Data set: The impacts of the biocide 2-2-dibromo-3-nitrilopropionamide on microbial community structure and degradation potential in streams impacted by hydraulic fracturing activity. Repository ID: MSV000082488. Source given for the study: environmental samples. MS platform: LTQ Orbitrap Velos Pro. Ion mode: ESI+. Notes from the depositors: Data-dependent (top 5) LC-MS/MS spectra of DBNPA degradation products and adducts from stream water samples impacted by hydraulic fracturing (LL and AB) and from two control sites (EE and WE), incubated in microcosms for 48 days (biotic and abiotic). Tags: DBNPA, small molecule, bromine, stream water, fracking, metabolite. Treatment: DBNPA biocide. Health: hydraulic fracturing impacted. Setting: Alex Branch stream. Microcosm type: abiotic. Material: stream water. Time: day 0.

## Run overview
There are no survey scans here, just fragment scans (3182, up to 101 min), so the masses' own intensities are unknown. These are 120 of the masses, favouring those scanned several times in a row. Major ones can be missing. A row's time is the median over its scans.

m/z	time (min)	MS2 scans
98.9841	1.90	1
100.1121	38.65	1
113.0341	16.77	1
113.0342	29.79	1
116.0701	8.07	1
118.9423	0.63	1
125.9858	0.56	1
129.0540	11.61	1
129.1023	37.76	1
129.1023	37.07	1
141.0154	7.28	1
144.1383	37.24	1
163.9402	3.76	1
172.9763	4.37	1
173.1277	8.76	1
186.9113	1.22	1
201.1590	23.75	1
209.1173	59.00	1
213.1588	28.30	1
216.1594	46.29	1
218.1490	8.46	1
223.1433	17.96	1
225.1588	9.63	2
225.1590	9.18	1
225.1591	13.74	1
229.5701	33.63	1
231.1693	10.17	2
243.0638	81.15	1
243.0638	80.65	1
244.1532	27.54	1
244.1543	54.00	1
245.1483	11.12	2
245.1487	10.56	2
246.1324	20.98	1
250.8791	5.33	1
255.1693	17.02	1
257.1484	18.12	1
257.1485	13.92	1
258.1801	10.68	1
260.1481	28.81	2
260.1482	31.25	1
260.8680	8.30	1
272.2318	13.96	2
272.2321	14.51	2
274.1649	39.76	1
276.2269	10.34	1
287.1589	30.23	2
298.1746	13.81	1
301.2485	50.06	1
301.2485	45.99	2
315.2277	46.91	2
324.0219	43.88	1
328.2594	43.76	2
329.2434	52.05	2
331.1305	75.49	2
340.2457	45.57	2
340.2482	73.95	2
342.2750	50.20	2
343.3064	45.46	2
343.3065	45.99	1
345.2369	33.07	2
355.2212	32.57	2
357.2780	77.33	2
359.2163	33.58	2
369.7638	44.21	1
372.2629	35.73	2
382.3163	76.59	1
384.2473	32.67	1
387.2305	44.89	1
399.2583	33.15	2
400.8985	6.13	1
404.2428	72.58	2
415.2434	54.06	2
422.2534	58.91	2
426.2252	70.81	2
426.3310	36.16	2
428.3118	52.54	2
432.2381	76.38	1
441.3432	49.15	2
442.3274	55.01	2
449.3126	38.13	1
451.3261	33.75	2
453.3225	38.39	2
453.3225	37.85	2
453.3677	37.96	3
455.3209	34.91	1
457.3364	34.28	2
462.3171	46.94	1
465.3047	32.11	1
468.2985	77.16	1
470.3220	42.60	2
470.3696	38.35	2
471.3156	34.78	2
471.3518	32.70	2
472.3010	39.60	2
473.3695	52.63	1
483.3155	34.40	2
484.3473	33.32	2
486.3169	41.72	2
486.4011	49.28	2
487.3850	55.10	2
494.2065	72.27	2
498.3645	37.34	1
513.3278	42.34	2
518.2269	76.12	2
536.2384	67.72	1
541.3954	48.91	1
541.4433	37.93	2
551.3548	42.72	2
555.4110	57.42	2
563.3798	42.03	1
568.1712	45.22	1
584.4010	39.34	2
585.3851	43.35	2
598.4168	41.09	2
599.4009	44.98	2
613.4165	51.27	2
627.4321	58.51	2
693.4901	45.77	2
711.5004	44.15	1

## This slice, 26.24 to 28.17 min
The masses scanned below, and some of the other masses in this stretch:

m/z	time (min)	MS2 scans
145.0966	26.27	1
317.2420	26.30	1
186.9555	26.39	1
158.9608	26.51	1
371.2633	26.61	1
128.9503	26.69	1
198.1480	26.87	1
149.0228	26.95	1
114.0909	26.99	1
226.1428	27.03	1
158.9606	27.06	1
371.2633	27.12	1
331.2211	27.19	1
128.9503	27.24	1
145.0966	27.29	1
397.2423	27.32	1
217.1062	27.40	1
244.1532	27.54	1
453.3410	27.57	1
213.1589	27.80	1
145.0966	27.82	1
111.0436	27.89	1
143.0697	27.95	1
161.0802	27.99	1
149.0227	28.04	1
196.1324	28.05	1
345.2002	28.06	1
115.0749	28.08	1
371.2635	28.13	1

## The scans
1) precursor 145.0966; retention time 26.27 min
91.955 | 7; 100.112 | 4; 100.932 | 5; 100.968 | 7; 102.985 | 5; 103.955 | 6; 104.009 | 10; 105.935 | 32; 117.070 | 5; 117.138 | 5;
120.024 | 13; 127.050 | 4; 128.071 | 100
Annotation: Likely formula C6H12N2O2 ([M+H]+, ion C6H13N2O2+).
Ranked candidates for C6H12N2O2 [M+H]+: Adipamide, NC(=O)CCCCC(N)=O (0.15) | 3-methylpentanediamide, CC(CC(N)=O)CC(N)=O (0.03) | something else (0.82)

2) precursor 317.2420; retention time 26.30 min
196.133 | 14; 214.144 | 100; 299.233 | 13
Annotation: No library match. Formula candidates: C16H33N2O4+, score 0.31. Neutral losses: H2O to 299.233.

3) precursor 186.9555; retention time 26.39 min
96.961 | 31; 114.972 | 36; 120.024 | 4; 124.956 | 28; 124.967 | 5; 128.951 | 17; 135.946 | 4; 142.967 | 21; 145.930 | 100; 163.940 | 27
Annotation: Likely inorganic or metal-containing ion.

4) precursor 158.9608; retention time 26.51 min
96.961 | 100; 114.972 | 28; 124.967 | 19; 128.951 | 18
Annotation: Likely inorganic or metal-containing ion.

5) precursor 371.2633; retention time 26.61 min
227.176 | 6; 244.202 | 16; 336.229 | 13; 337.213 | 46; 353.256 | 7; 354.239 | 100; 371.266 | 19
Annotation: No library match. Formula candidates: C18H35N4O4+, score 0.89. The first would be C18H34N4O4 as [M+H]+.

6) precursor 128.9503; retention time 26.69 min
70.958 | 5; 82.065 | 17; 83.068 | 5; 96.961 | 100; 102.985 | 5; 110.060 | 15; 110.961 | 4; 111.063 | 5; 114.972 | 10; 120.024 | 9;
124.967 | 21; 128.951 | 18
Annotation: Likely inorganic or metal-containing ion.

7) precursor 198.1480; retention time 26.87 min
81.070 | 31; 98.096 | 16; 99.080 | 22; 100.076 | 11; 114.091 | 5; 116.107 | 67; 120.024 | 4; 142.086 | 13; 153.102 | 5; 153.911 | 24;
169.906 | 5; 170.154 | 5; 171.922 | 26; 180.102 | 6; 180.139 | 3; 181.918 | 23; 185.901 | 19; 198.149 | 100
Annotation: Likely formula C11H19NO2 ([M+H]+, ion C11H20NO2+).
Ranked candidates for C11H19NO2 [M+H]+: C=CCCC(=O)NCCCCCC=O (in silico) (0.13) | N-(3-hydroxy-2,2-dimethylcyclobutyl)-3-methylbut-2-enamide, CC(C)=CC(=O)NC1CC(O)C1(C)C (0.09) | N-(4-hydroxycyclohexyl)-3-methylbut-2-enamide, CC(C)=CC(=O)NC1CCC(O)CC1 (0.03) | something else (0.75)

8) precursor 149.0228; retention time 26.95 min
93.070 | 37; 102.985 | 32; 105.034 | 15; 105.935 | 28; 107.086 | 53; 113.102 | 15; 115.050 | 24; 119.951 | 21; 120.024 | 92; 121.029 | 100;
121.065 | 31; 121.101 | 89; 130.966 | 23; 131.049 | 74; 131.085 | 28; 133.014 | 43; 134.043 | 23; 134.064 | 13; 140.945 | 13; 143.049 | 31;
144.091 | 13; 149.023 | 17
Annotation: Ion formula probably C8H5O3+. This spectrum alone may not be enough to confirm it. Much of the strong signal is not assigned to this ion.

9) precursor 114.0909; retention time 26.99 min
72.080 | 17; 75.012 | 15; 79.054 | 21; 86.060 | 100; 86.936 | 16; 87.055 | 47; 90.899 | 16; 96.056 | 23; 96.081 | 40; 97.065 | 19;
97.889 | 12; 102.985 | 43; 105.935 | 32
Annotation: Ion formula probably C6H12NO+. This spectrum alone may not be enough to confirm it.

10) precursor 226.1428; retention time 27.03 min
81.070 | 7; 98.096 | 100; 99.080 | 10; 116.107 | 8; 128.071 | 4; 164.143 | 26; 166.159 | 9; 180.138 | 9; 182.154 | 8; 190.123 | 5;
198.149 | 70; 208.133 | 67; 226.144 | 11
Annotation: Ion formula C12H20NO3+; adduct and structure open.

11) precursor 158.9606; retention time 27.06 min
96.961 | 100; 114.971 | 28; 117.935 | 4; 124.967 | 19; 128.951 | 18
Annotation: Likely inorganic or metal-containing ion.

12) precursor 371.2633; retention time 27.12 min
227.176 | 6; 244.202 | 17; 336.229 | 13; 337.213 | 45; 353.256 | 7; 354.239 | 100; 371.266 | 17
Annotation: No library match. Formula candidates: C18H35N4O4+, score 0.87. The first would be C18H34N4O4 as [M+H]+.

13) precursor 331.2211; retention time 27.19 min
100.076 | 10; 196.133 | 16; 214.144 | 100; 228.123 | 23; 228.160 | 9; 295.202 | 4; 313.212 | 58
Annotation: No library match. Formula candidates: C16H31N2O5+, score 0.90. The first would be C16H30N2O5 as [M+H]+. Neutral losses: H2O to 313.212.

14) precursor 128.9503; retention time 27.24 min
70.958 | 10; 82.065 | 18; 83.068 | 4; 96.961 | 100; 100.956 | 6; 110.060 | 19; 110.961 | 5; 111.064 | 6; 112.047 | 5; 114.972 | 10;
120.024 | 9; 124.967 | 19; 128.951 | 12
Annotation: Likely formula C2H2Cl2O2 ([M+H]+, ion C2H3Cl2O2+).

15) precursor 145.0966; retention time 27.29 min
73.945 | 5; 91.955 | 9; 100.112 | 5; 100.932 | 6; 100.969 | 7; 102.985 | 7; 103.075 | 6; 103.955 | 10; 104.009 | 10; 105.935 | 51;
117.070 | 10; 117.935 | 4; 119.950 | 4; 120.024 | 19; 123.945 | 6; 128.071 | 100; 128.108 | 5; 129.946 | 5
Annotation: Likely formula C6H12N2O2 ([M+H]+, ion C6H13N2O2+).
Ranked candidates for C6H12N2O2 [M+H]+: Adipamide, NC(=O)CCCCC(N)=O (0.15) | 3-methylpentanediamide, CC(CC(N)=O)CC(N)=O (0.03) | something else (0.82)

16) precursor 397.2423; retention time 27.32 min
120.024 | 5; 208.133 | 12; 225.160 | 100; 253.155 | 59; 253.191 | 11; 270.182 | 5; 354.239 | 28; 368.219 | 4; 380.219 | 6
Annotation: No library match. Formula candidates: C19H33N4O5+, score 0.52. The first would be C19H32N4O5 as [M+H]+. Neutral losses: HNCO to 354.239.

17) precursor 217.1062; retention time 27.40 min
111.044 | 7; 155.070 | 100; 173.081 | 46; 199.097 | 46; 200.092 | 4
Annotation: Ion formula probably C10H17O5+. This spectrum alone may not be enough to confirm it.
Ranked candidates: bis(2-hydroxyethyl) hexanedioate, O=C(CCCCC(=O)OCCO)OCCO as [M+H-H2O]+ (0.10) | Lactone G (AA-DEG), O=C1CCCCC(=O)OCCOCCO1 as [M+H]+ (0.10) | 6-[2-(2-hydroxyethoxy)ethoxy]-6-oxohexanoic acid, O=C(O)CCCCC(=O)OCCOCCO as [M+H-H2O]+ (0.07) | something else (0.73)

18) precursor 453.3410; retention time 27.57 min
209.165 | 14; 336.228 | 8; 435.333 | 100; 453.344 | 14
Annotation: [M+H]+ of C24H44N4O4; best candidate, uncertain: O=C1CCCCC(=O)NCCCCCCNC(=O)CCCCC(=O)NCCCCCCN1. Class: Lactams.
Ranked candidates for C24H44N4O4 [M+H]+: O=C1CCCCC(=O)NCCCCCCNC(=O)CCCCC(=O)NCCCCCCN1 (0.64) | O=C1CCCCCNC(=O)CCCCCNC(=O)CCCCCNC(=O)CCCCCN1 (0.08) | something else (0.28)

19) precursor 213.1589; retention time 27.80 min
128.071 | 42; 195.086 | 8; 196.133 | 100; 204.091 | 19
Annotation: Ion formula C11H21N2O2+; adduct and structure open.

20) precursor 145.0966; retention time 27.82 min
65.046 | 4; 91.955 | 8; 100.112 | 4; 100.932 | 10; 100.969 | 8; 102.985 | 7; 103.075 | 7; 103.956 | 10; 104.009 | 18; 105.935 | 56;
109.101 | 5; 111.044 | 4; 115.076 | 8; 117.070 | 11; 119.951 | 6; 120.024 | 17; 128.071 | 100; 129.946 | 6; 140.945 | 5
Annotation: Likely formula C6H12N2O2 ([M+H]+, ion C6H13N2O2+). Much of the strong signal is not assigned to this ion.

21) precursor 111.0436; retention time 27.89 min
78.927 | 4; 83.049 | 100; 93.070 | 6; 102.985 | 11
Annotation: Ion formula C6H7O2+; adduct and structure open.
Ranked candidates for C6H6O2 [M+H]+: 5-Methylfurfural, Cc1ccc(C=O)o1 (0.19) | Resorcinol, Oc1cccc(O)c1 (0.08) | Hydroquinone, Oc1ccc(O)cc1 (0.07) | something else (0.66)

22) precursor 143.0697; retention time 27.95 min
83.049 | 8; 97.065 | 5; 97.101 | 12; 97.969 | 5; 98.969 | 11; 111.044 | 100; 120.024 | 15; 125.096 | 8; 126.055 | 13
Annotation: Likely formula C7H10O3 ([M+H]+, ion C7H11O3+).
Ranked candidates for C7H10O3 [M+H]+: 2-methoxy-3,4-dimethyl-2H-furan-5-one, COC1OC(=O)C(C)=C1C (0.07) | 5-methoxy-4,5-dimethylfuran-2-one, COC1(C)OC(=O)C=C1C (0.05) | mesifurane, COC1=C(C)OC(C)C1=O (0.04) | methyl 2-methyl-4-oxopent-2-enoate, COC(=O)C(C)=CC(C)=O (0.03) | something else (0.81)

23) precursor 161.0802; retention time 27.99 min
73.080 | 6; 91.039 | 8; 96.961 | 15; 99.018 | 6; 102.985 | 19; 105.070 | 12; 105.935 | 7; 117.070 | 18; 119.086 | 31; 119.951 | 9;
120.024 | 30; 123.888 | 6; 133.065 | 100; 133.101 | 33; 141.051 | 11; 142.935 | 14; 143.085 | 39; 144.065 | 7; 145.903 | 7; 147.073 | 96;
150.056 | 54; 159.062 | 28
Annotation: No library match. No formula scored well.

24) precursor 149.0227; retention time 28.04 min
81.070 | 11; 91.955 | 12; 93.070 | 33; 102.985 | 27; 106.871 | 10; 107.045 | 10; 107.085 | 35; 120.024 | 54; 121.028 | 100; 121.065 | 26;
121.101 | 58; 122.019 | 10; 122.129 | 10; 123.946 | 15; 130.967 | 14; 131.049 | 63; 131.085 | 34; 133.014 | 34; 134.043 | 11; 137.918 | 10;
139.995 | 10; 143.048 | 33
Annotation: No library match. No formula scored well. Neutral losses: CO to 121.028.

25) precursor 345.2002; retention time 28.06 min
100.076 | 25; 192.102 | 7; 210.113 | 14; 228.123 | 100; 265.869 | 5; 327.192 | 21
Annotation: Likely formula C16H28N2O6 ([M+H]+, ion C16H29N2O6+).
Ranked candidates for C16H28N2O6 [M+H]+: O=C(O)CCCCNC(=O)CCCCC(=O)NCCCCC(=O)O (0.48) | CC(C)C(NC(=O)CCCCC(=O)NC(C(=O)O)C(C)C)C(=O)O (0.05) | something else (0.47)

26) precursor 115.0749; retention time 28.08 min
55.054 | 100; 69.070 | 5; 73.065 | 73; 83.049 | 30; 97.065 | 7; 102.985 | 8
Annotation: Ion formula C6H11O2+; adduct and structure open.

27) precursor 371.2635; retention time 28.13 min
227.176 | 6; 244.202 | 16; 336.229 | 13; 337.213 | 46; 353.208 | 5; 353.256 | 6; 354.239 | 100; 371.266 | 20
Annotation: [M+H]+ of C18H34N4O4; a weak lead is N'-[6-[(6-amino-6-oxohexanoyl)amino]hexyl]hexanediamide, NC(=O)CCCCC(=O)NCCCCCCNC(=O)CCCCC(N)=O or something close to it.
Ranked candidates for C18H34N4O4 [M+H]+: N'-[6-[(6-amino-6-oxohexanoyl)amino]hexyl]hexanediamide, NC(=O)CCCCC(=O)NCCCCCCNC(=O)CCCCC(N)=O (0.39) | something else (0.61)

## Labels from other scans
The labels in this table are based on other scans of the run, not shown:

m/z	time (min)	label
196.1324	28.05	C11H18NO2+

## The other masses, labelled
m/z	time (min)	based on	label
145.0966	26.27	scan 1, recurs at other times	probably C6H12N2O2 [M+H]+ (perhaps background, or a peak's tail)
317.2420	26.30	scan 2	no label
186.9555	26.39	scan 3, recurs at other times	probably an inorganic or metal-containing ion (perhaps background, or a peak's tail)
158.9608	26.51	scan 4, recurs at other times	probably an inorganic or metal-containing ion (perhaps background, or a peak's tail)
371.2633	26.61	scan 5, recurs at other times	no label (perhaps background, or a peak's tail)
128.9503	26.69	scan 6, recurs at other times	probably an inorganic or metal-containing ion (perhaps background, or a peak's tail)
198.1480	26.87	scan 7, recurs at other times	probably C11H19NO2 [M+H]+ (perhaps background, or a peak's tail)
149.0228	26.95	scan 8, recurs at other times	tentatively C8H5O3+ (the spectrum may be mixed) (perhaps background, or a peak's tail)
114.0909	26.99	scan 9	tentatively C6H12NO+
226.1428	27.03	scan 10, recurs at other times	C12H20NO3+ (perhaps background, or a peak's tail)
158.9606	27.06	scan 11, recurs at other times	probably an inorganic or metal-containing ion (perhaps background, or a peak's tail)
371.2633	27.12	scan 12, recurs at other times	no label (perhaps background, or a peak's tail)
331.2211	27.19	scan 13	no label
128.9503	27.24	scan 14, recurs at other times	probably C2H2Cl2O2 [M+H]+ (perhaps background, or a peak's tail)
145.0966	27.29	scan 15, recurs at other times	probably C6H12N2O2 [M+H]+ (perhaps background, or a peak's tail)
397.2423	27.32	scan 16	no label
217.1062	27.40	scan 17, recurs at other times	tentatively C10H17O5+ (perhaps background, or a peak's tail)
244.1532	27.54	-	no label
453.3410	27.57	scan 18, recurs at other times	tentatively O=C1CCCCC(=O)NCCCCCCNC(=O)CCCCC(=O)NCCCCCCN1, C24H44N4O4 [M+H]+, usually a lab contaminant (perhaps background, or a peak's tail)
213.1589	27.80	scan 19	C11H21N2O2+
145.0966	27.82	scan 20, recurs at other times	probably C6H12N2O2 [M+H]+ (the spectrum may be mixed) (perhaps background, or a peak's tail)
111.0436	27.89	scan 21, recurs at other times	C6H7O2+ (perhaps background, or a peak's tail)
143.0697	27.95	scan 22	probably C7H10O3 [M+H]+
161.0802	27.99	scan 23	no label
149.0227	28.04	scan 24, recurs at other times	no label (perhaps background, or a peak's tail)
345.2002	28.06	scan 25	probably C16H28N2O6 [M+H]+
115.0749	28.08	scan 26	C6H11O2+
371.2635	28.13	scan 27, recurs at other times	tentatively N'-[6-[(6-amino-6-oxohexanoyl)amino]hexyl]hexanediamide or an isomer, C18H34N4O4 [M+H]+, usually a lab contaminant (perhaps background, or a peak's tail)